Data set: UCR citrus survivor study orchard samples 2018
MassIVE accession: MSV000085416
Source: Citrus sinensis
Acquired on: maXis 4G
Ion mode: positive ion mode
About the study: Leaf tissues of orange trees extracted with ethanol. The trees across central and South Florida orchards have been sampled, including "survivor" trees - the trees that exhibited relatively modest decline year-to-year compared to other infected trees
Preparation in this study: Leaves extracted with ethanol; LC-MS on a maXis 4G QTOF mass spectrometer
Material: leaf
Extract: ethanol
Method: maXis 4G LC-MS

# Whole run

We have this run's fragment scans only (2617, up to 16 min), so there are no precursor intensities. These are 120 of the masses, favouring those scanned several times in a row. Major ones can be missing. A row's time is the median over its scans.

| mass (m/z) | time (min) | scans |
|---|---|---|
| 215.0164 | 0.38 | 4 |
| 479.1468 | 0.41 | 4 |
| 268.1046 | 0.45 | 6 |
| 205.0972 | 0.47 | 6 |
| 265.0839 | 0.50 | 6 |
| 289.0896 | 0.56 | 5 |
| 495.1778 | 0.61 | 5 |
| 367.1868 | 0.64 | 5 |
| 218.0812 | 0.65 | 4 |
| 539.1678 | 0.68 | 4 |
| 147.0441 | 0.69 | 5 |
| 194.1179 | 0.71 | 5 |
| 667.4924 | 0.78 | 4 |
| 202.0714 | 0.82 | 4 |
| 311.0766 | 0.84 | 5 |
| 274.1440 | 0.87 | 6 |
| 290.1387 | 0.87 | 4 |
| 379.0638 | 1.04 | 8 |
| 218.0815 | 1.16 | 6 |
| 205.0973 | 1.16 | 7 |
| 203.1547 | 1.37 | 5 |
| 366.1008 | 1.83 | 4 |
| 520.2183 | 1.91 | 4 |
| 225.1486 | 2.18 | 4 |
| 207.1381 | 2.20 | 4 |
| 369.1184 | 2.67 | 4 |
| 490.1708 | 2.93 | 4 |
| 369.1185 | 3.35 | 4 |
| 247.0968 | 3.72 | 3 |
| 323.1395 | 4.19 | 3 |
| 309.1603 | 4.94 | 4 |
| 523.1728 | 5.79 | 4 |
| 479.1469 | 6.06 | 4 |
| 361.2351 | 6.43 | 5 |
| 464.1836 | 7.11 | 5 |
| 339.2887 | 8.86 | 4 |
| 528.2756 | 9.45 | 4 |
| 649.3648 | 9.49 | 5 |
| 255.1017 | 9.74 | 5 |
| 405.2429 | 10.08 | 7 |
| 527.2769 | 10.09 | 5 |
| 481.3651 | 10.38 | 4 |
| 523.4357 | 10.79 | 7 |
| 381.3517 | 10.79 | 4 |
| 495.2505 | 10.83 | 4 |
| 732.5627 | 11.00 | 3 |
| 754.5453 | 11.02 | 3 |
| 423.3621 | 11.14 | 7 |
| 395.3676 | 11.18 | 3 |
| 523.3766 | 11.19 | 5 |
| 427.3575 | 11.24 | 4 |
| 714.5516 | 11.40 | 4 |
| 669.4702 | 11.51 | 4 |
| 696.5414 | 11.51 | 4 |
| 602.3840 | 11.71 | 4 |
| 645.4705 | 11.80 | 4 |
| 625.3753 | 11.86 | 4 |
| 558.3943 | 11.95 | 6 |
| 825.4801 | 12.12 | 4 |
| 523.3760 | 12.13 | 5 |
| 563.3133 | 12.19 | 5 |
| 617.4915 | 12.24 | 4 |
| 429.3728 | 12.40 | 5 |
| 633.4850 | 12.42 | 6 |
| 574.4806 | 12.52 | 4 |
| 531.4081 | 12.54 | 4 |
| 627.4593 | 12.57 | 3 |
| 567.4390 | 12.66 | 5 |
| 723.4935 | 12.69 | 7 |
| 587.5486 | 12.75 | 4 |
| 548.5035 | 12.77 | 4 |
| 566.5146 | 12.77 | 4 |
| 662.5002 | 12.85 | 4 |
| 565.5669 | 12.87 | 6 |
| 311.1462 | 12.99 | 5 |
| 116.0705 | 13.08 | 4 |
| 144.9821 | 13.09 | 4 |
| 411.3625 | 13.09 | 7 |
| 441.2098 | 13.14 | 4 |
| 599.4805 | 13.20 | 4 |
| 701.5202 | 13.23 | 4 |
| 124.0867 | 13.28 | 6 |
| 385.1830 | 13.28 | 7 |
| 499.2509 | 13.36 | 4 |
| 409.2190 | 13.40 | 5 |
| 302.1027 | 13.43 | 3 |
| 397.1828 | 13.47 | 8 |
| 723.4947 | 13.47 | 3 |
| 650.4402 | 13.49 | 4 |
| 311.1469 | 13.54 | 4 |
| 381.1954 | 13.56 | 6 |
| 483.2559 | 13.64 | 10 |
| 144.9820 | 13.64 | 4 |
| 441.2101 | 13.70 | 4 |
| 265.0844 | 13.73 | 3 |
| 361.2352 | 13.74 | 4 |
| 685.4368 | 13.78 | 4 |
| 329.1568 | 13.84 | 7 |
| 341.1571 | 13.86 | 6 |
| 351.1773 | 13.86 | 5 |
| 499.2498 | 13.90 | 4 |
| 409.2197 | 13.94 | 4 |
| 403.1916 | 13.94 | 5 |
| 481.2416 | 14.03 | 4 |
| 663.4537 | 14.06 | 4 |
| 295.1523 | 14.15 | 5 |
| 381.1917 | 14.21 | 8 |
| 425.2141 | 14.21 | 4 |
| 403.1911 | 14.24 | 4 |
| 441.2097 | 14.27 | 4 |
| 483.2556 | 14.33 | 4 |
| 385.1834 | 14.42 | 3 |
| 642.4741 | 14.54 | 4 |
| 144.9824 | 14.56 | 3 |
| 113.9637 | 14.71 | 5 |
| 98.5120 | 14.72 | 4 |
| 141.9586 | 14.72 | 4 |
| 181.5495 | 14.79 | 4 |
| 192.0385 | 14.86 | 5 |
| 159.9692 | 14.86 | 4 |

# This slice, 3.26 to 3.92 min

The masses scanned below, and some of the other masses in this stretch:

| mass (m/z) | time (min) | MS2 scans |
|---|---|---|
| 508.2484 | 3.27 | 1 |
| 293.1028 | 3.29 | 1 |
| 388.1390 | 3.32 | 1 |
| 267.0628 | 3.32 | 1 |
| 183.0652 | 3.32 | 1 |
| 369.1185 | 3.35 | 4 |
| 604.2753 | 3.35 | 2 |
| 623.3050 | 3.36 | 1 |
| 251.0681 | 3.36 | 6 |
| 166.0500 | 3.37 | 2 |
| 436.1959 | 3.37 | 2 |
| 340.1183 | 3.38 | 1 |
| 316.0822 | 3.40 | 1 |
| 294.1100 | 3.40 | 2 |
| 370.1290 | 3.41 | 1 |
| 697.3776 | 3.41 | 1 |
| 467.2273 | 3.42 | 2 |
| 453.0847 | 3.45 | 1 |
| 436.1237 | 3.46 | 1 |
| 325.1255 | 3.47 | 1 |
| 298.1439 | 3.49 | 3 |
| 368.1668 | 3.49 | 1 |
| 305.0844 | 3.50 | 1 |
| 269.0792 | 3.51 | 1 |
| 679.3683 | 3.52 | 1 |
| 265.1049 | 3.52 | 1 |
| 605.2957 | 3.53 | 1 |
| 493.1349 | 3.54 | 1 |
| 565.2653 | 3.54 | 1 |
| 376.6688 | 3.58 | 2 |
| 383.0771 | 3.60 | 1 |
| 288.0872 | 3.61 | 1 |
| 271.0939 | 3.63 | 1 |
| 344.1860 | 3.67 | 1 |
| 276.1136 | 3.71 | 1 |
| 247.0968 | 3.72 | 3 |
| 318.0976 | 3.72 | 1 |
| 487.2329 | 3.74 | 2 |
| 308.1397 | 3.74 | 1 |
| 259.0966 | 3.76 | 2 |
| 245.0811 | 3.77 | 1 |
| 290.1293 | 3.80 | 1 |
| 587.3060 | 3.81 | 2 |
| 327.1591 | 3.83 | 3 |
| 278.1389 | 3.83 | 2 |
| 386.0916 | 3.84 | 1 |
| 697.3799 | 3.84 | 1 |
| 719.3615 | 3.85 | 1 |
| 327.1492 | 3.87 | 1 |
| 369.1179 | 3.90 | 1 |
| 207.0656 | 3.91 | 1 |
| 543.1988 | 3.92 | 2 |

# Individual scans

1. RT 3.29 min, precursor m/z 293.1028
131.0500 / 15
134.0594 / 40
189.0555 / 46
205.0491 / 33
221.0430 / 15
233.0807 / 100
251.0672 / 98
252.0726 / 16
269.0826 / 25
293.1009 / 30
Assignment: Best ion formula, uncertain: C15H17O6+.
Annotated peaks: 293.1009 C15H17O6+ (precursor); 233.0807 C13H13O4+; 221.0430 C11H9O5+; 205.0491 C11H9O4+; 189.0555 C11H9O3+; 131.0500 C9H7O+

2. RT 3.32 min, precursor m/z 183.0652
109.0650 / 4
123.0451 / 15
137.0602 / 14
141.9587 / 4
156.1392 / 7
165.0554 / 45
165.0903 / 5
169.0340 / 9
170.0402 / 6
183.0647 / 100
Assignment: Likely formula C9H10O4 ([M+H]+, ion C9H11O4+).
Annotated peaks: 183.0647 C9H11O4+ (precursor); 165.0554 C9H9O3+; 137.0602 C8H9O2+; 109.0650 C7H9O+
Chance of each structure for C9H10O4 [M+H]+: 25% 3,5-Dihydroxyphenylpropionoic acid, O=C(O)CCc1cc(O)cc(O)c1; 3% COc1cc(O)cc(O)c1C(C)=O; 72% none of these

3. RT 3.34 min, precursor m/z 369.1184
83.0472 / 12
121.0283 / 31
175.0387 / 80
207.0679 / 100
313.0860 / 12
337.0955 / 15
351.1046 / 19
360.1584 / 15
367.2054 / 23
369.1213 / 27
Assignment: Likely formula C17H20O9 ([M+H]+, ion C17H21O9+).

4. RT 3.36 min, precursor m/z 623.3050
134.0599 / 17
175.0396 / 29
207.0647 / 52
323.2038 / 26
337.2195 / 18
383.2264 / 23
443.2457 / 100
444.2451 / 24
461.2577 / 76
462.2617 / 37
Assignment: Best ion formula, uncertain: C32H47O12+. A better scan would help confirm this.
Annotated peaks: 443.2457 C19H39O11+; 383.2264 C17H35O9+; 207.0647 C11H11O4+; 175.0396 C10H7O3+

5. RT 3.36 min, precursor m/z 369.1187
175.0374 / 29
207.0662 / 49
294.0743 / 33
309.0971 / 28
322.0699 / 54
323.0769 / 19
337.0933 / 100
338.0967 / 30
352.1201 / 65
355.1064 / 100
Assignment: Composition C17H21O9+; not identified further. A better scan would help confirm this.
Annotated peaks: 337.0933 C16H17O8+; 323.0769 C15H15O8+; 322.0699 C15H14O8+•; 309.0971 C15H17O7+; 294.0743 C14H14O7+•; 207.0662 C11H11O4+

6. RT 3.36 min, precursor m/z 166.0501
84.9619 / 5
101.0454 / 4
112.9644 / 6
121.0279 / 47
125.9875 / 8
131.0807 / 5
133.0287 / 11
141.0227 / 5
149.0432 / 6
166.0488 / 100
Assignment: Best ion formula, uncertain: C8H8NO3+.
Annotated peaks: 166.0488 C8H8NO3+ (precursor); 121.0279 C7H5O2+

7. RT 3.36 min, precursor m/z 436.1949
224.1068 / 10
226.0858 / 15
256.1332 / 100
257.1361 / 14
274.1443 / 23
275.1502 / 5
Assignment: Likely formula C22H29NO8 ([M+H]+, ion C22H30NO8+). Class: Quinolines and derivatives.
Annotated peaks: 274.1443 C16H20NO3+; 256.1332 C16H18NO2+; 226.0858 C14H12NO2+; 224.1068 C15H14NO+

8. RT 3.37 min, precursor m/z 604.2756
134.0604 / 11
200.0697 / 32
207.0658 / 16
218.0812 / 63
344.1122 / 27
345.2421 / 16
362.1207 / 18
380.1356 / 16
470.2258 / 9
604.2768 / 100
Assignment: Best ion formula, uncertain: C30H39N5NaO7+.
Annotated peaks: 604.2768 C30H39N5NaO7+ (precursor); 345.2421 C22H33O3+; 218.0812 C12H12NO3+; 200.0697 C12H10NO2+; 134.0604 C8H8NO+
Chance of each structure for C30H39N5O7 [M+Na]+: 10% COCCCNC(=O)C1(CCC(=O)OC(C)(C)C)N=C(c2ccc(OCCCO)cc2)OC1c1ccccc1N=[N+]=[N-]; 90% none of these

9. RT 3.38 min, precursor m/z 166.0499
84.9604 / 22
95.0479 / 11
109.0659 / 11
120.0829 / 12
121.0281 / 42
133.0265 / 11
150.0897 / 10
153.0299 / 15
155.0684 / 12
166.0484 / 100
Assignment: Best ion formula, uncertain: C8H8NO3+.

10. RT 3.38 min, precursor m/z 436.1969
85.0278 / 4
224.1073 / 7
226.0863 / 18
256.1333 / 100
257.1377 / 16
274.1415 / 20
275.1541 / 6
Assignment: Likely formula C22H29NO8 ([M+H]+, ion C22H30NO8+).
Annotated peaks: 256.1333 C16H18NO2+; 226.0863 C14H12NO2+; 224.1073 C15H14NO+; 85.0278 C4H5O2+

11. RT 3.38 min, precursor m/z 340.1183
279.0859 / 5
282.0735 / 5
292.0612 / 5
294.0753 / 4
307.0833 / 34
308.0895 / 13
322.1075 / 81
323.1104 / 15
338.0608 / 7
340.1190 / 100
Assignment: Likely formula C19H17NO5 ([M+H]+, ion C19H18NO5+).
Annotated peaks: 340.1190 C19H18NO5+ (precursor); 322.1075 C19H16NO4+; 307.0833 C18H13NO4+•; 294.0753 C17H12NO4+; 292.0612 C17H10NO4+

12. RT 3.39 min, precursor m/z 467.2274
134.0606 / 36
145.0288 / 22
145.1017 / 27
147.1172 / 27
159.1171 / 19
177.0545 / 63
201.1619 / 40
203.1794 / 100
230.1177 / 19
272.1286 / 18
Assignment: Best ion formula, uncertain: C24H35O9+. A better scan would help confirm this.
Annotated peaks: 203.1794 C15H23+; 177.0545 C10H9O3+; 159.1171 C12H15+; 147.1172 C11H15+; 145.1017 C11H13+; 145.0288 C9H5O2+

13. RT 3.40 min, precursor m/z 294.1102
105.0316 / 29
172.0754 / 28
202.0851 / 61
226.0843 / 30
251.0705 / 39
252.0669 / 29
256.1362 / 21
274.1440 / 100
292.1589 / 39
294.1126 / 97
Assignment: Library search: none. No confident formula.

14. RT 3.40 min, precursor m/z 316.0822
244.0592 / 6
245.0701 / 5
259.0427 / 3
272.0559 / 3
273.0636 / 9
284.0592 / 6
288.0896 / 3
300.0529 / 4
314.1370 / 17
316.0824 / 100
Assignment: Best ion formula, uncertain: C16H14NO6+.

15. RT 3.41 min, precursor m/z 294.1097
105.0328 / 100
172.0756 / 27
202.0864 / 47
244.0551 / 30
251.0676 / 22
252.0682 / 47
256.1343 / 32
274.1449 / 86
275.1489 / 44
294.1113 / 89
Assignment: Best ion formula, uncertain: C16H17NNaO3+.

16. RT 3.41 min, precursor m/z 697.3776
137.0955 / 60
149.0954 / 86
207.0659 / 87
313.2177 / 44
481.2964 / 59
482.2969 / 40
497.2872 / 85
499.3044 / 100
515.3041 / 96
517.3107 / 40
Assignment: Best ion formula, uncertain: C36H57O13+.
Annotated peaks: 515.3041 C23H47O12+; 499.3044 C30H43O6+; 313.2177 C21H29O2+; 207.0659 C11H11O4+; 149.0954 C10H13O+; 137.0955 C9H13O+

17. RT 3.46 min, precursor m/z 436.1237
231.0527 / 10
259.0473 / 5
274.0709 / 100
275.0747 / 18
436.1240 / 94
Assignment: Likely formula C20H21NO10 ([M+H]+, ion C20H22NO10+).
Annotated peaks: 436.1240 C20H22NO10+ (precursor); 274.0709 C14H12NO5+; 231.0527 C12H9NO4+•

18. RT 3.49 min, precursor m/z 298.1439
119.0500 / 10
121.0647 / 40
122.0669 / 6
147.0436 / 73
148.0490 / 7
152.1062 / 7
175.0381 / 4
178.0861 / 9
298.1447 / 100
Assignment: [M+H]+ of C18H19NO3, probably CN(CCc1ccc(O)cc1)C(=O)C=Cc1ccc(O)cc1.
Annotated peaks: 298.1447 C18H20NO3+ (precursor); 178.0861 C10H12NO2+; 175.0381 C10H7O3+; 152.1062 C9H14NO+; 147.0436 C9H7O2+ coumaroyl acylium; 121.0647 C8H9O+; 119.0500 C8H7O+
Chance of each structure for C18H19NO3 [M+H]+: 71% CN(CCc1ccc(O)cc1)C(=O)C=Cc1ccc(O)cc1; 29% none of these

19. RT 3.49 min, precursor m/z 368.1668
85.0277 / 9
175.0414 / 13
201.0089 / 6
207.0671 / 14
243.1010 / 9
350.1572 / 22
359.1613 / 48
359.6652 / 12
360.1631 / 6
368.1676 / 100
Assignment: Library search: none. No confident formula. Losses from the precursor: H2O to 350.1572. Low-mass fragments fit 85.0277 C4H5O2+.

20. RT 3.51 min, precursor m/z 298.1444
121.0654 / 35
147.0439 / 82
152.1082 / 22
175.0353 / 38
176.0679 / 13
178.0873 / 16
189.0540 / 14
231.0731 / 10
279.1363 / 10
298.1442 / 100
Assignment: Likely formula C18H19NO3 ([M+H]+, ion C18H20NO3+).
Annotated peaks: 298.1442 C18H20NO3+ (precursor); 189.0540 C11H9O3+; 178.0873 C10H12NO2+; 147.0439 C9H7O2+; 121.0654 C8H9O+

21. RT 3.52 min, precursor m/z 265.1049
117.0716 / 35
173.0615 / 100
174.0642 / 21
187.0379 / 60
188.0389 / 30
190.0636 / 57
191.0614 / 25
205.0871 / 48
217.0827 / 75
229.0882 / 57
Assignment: Best ion formula, uncertain: C12H18NaO5+. Some main peaks are unassigned, so the spectrum may be mixed.

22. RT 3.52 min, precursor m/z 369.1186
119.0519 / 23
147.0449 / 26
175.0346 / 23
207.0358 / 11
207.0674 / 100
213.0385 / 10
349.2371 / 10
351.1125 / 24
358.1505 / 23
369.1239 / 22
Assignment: Composition C17H21O9+; not identified further. Some main peaks are unassigned, so the spectrum may be mixed.

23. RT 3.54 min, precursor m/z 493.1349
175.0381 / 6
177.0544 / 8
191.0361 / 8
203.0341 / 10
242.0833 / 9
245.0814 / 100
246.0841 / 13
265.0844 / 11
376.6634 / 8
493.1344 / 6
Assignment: Best ion formula, uncertain: C23H25O12+.
Annotated peaks: 493.1344 C23H25O12+ (precursor); 265.0844 C17H13O3+; 245.0814 C14H13O4+; 203.0341 C11H7O4+; 177.0544 C10H9O3+; 175.0381 C10H7O3+

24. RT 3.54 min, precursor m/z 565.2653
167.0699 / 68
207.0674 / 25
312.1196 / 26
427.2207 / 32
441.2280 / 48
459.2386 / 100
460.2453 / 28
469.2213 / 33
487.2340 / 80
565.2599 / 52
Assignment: Likely formula C29H40O11 ([M+H]+, ion C29H41O11+).
Annotated peaks: 565.2599 C29H41O11+ (precursor); 487.2340 C27H35O8+; 469.2213 C27H33O7+; 460.2453 C26H36O7+•; 459.2386 C26H35O7+; 441.2280 C26H33O6+; 312.1196 C15H20O7+•; 167.0699 C9H11O3+

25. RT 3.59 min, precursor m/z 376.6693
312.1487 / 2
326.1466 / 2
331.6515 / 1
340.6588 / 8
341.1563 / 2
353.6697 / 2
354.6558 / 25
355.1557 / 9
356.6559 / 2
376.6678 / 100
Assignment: Reads as inorganic or metal-containing ion. A better scan would help confirm this.

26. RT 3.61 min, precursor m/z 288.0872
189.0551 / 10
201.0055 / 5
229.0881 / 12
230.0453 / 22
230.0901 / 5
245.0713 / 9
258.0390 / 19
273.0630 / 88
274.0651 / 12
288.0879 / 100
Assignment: Likely formula C15H13NO5 ([M+H]+, ion C15H14NO5+).
Annotated peaks: 288.0879 C15H14NO5+ (precursor); 273.0630 C14H11NO5+•; 258.0390 C13H8NO5+; 230.0453 C12H8NO4+; 189.0551 C11H9O3+
Chance of each structure for C15H13NO5 [M+H]+: 24% Citrusinine II, COc1c(O)cc(O)c2c(=O)c3cccc(O)c3n(C)c12; 5% COc1c(O)cc(OC)c2c(=O)c3cccc(O)c3[nH]c12 (in silico); 71% none of these

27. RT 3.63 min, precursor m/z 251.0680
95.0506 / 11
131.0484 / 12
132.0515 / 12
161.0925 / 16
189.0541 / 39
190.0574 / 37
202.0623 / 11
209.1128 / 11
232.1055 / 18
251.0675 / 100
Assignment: Composition C14H12NaO3+; not identified further. Another ion of the same compound would help confirm this.

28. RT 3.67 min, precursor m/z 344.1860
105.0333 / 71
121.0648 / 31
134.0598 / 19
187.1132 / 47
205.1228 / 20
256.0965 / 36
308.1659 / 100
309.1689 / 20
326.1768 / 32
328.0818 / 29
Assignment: Composition C20H26NO4+; not identified further. Class: Benzene and substituted derivatives.
Annotated peaks: 326.1768 C20H24NO3+; 308.1659 C20H22NO2+; 256.0965 C15H14NO3+; 205.1228 C13H17O2+; 134.0598 C8H8NO+; 121.0648 C8H9O+; 105.0333 C7H5O+

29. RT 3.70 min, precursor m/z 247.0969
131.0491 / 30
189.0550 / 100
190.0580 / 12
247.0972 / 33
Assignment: Tentatively 7-methoxy-8-(3-oxobutyl)chromen-2-one, COc1ccc2ccc(=O)oc2c1CCC(C)=O or a related isomer (C14H14O4, [M+H]+). Class: Coumarins and derivatives.
Annotated peaks: 247.0972 C14H15O4+ (precursor); 189.0550 C11H9O3+; 131.0491 C9H7O+
Chance of each structure for C14H14O4 [M+H]+: 42% 7-methoxy-8-(3-oxobutyl)chromen-2-one, COc1ccc2ccc(=O)oc2c1CCC(C)=O; 58% none of these

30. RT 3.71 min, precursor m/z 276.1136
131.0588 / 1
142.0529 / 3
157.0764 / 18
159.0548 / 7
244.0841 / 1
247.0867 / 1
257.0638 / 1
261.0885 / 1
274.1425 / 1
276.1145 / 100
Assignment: Likely formula C17H13N3O ([M+H]+, ion C17H14N3O+). Class: Diazanaphthalenes.
Annotated peaks: 276.1145 C17H14N3O+ (precursor); 247.0867 C16H11N2O+; 159.0548 C9H7N2O+; 157.0764 C10H9N2+; 142.0529 C9H6N2+•

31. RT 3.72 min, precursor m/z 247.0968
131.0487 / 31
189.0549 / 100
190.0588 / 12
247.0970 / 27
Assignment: Tentatively 7-methoxy-8-(3-oxobutyl)chromen-2-one, COc1ccc2ccc(=O)oc2c1CCC(C)=O or a related isomer (C14H14O4, [M+H]+). Class: Coumarins and derivatives.
Annotated peaks: 247.0970 C14H15O4+ (precursor); 189.0549 C11H9O3+; 131.0487 C9H7O+
Chance of each structure for C14H14O4 [M+H]+: 42% 7-methoxy-8-(3-oxobutyl)chromen-2-one, COc1ccc2ccc(=O)oc2c1CCC(C)=O; 58% none of these

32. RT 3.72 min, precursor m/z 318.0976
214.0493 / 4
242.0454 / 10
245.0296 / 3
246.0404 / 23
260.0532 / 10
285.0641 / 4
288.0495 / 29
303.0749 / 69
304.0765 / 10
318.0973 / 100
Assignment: Likely formula C16H15NO6 ([M+H]+, ion C16H16NO6+).
Annotated peaks: 318.0973 C16H16NO6+ (precursor); 303.0749 C15H13NO6+•; 288.0495 C14H10NO6+; 246.0404 C12H8NO5+; 242.0454 C13H8NO4+; 214.0493 C12H8NO3+

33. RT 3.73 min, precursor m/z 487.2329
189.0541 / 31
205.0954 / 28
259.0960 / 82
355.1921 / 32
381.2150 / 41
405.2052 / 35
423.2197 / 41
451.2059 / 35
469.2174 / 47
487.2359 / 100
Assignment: Best ion formula, uncertain: C27H35O8+.

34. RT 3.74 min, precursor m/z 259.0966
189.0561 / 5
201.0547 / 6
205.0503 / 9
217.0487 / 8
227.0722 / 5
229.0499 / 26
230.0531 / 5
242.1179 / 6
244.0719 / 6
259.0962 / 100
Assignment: Likely formula C15H14O4 ([M+H]+, ion C15H15O4+).
Annotated peaks: 259.0962 C15H15O4+ (precursor); 244.0719 C14H12O4+•; 229.0499 C13H9O4+; 217.0487 C12H9O4+; 205.0503 C11H9O4+; 201.0547 C12H9O3+
Chance of each structure for C15H14O4 [M+H]+: 24% Xanthoxyletin, COc1c2c(cc3oc(=O)ccc13)OC(C)(C)C=C2; 7% 5-Methoxyseselin, COc1cc2c(c3oc(=O)ccc13)C=CC(C)(C)O2; 69% none of these

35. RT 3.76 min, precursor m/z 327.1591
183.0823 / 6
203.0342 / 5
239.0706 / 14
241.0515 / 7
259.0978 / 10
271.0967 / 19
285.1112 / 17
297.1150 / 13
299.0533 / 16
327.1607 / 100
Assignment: Composition C20H23O4+; not identified further. A better scan would help confirm this.

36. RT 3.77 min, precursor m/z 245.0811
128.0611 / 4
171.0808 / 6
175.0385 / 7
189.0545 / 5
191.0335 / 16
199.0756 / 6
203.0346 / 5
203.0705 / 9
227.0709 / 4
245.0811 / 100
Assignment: Composition C14H13O4+; not identified further. Class: Coumarins and derivatives. Possibly formed in the source.
Annotated peaks: 245.0811 C14H13O4+ (precursor); 227.0709 C14H11O3+; 203.0705 C12H11O3+; 203.0346 C11H7O4+; 199.0756 C13H11O2+; 191.0335 C10H7O4+; 189.0545 C11H9O3+; 175.0385 C10H7O3+; 171.0808 C12H11O+; 128.0611 C10H8+•

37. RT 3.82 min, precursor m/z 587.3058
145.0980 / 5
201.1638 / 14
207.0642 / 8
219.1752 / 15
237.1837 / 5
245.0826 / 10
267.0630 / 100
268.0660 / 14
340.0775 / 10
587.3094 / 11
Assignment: Best ion formula, uncertain: C29H47O12+. A better scan would help confirm this.

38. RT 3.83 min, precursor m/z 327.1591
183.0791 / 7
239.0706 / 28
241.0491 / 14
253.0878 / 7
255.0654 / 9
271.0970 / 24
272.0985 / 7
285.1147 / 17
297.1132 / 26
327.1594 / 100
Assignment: Likely formula C20H22O4 ([M+H]+, ion C20H23O4+).
Annotated peaks: 327.1594 C20H23O4+ (precursor); 297.1132 C18H17O4+; 271.0970 C16H15O4+; 255.0654 C15H11O4+; 241.0491 C14H9O4+; 239.0706 C15H11O3+; 183.0791 C13H11O+
Chance of each structure for C20H22O4 [M+H]+: 29% Dentatin, C=CC(C)(C)c1c2c(c(OC)c3ccc(=O)oc13)C=CC(C)(C)O2; 17% C=CC(C)(C)c1c(OC)c2c(c3ccc(=O)oc13)OC(C)(C)C=C2; 54% none of these

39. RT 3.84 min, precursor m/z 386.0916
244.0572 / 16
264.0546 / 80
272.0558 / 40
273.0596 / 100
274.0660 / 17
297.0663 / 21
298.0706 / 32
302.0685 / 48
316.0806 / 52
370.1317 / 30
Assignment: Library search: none. Formula candidates: C16H20NO8S+, score 0.15.

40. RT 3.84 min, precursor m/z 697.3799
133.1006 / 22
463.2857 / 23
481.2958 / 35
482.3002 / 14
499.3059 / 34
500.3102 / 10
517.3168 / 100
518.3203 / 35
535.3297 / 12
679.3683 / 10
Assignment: Best ion formula, uncertain: C36H57O13+. A better scan would help confirm this.
Annotated peaks: 679.3683 C36H55O12+; 535.3297 C30H47O8+; 517.3168 C30H45O7+; 499.3059 C30H43O6+; 133.1006 C10H13+

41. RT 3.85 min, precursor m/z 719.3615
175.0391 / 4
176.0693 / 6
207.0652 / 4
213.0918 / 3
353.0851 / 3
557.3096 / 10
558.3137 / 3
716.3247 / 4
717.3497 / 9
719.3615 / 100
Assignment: Best ion formula, uncertain: C36H56NaO13+.
Annotated peaks: 719.3615 C36H56NaO13+ (precursor); 213.0918 C14H13O2+; 207.0652 C11H11O4+; 175.0391 C10H7O3+

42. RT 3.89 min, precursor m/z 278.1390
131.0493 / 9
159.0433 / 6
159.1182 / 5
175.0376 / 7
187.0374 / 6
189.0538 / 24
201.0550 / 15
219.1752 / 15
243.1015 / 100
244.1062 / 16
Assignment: Likely formula C15H16O4 ([M+NH4]+, ion C15H20NO4+). Class: Coumarins and derivatives.
Annotated peaks: 243.1015 C15H15O3+; 201.0550 C12H9O3+; 189.0538 C11H9O3+; 159.0433 C10H7O2+; 131.0493 C9H7O+

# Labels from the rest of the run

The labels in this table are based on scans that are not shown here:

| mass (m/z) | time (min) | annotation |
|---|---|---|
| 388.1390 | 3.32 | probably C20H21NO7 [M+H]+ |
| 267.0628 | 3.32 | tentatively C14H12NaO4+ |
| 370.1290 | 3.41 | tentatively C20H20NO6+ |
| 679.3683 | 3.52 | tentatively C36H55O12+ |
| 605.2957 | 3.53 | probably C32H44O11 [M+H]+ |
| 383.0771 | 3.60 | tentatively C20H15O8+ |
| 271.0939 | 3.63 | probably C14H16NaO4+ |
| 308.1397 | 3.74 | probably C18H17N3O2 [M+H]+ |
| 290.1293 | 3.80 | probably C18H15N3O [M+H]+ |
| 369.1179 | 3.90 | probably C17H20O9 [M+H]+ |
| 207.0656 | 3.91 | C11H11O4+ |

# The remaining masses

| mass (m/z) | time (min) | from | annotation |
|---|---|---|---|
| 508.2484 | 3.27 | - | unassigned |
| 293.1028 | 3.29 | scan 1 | tentatively C15H17O6+ |
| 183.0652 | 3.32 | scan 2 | probably C9H10O4 [M+H]+ |
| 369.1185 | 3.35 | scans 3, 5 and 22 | probably C17H20O9 [M+H]+ |
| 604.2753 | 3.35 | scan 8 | tentatively C30H39N5NaO7+ |
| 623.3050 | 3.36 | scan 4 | tentatively C32H47O12+ |
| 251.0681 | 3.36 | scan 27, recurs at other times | probably C14H12NaO3+ (perhaps background, or a peak's tail) |
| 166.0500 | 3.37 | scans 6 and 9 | tentatively C8H8NO3+ |
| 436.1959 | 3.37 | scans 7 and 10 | probably C22H29NO8 [M+H]+ |
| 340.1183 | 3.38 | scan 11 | probably C19H17NO5 [M+H]+ |
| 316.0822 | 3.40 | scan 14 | tentatively C16H14NO6+ |
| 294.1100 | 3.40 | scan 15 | tentatively C16H17NNaO3+ |
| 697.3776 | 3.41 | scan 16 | tentatively C36H57O13+ |
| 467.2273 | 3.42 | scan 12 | tentatively C24H35O9+ |
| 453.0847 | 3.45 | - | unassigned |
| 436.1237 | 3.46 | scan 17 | probably C20H21NO10 [M+H]+ |
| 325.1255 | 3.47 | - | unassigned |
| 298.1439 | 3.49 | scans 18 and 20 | likely CN(CCc1ccc(O)cc1)C(=O)C=Cc1ccc(O)cc1, C18H19NO3 [M+H]+ |
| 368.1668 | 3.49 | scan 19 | unassigned |
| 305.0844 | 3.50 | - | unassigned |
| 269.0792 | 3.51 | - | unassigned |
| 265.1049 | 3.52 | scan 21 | tentatively C12H18NaO5+ (the spectrum may be mixed) |
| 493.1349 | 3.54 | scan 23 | tentatively C23H25O12+ |
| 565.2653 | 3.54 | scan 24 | probably C29H40O11 [M+H]+ |
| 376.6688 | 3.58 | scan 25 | probably an inorganic or metal-containing ion |
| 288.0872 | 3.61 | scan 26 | probably C15H13NO5 [M+H]+ |
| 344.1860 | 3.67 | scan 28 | C20H26NO4+ |
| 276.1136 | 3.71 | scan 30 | probably C17H13N3O [M+H]+ |
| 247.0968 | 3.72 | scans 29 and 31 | tentatively 7-methoxy-8-(3-oxobutyl)chromen-2-one or an isomer, C14H14O4 [M+H]+ |
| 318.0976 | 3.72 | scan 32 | probably C16H15NO6 [M+H]+ |
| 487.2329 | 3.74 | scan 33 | tentatively C27H35O8+ |
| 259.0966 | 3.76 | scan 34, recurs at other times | probably C15H14O4 [M+H]+ (perhaps background, or a peak's tail) |
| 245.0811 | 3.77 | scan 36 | C14H13O4+ |
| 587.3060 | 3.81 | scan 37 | tentatively C29H47O12+ |
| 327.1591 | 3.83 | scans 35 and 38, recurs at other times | probably C20H22O4 [M+H]+ (perhaps background, or a peak's tail) |
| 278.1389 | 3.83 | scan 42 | probably C15H16O4 [M+NH4]+ |
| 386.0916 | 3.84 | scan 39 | unassigned |
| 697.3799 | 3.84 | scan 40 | tentatively C36H57O13+ |
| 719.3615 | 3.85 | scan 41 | tentatively C36H56NaO13+ |
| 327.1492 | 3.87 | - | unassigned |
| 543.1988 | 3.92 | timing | probably [2M+Na]+ of the molecule that gives 278.1389 (C15H16O4) |

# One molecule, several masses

- At 3.83 min, 2 masses probably come from one molecule, C15H16O4: 278.1389 [M+NH4]+ and 543.1988 [2M+Na]+.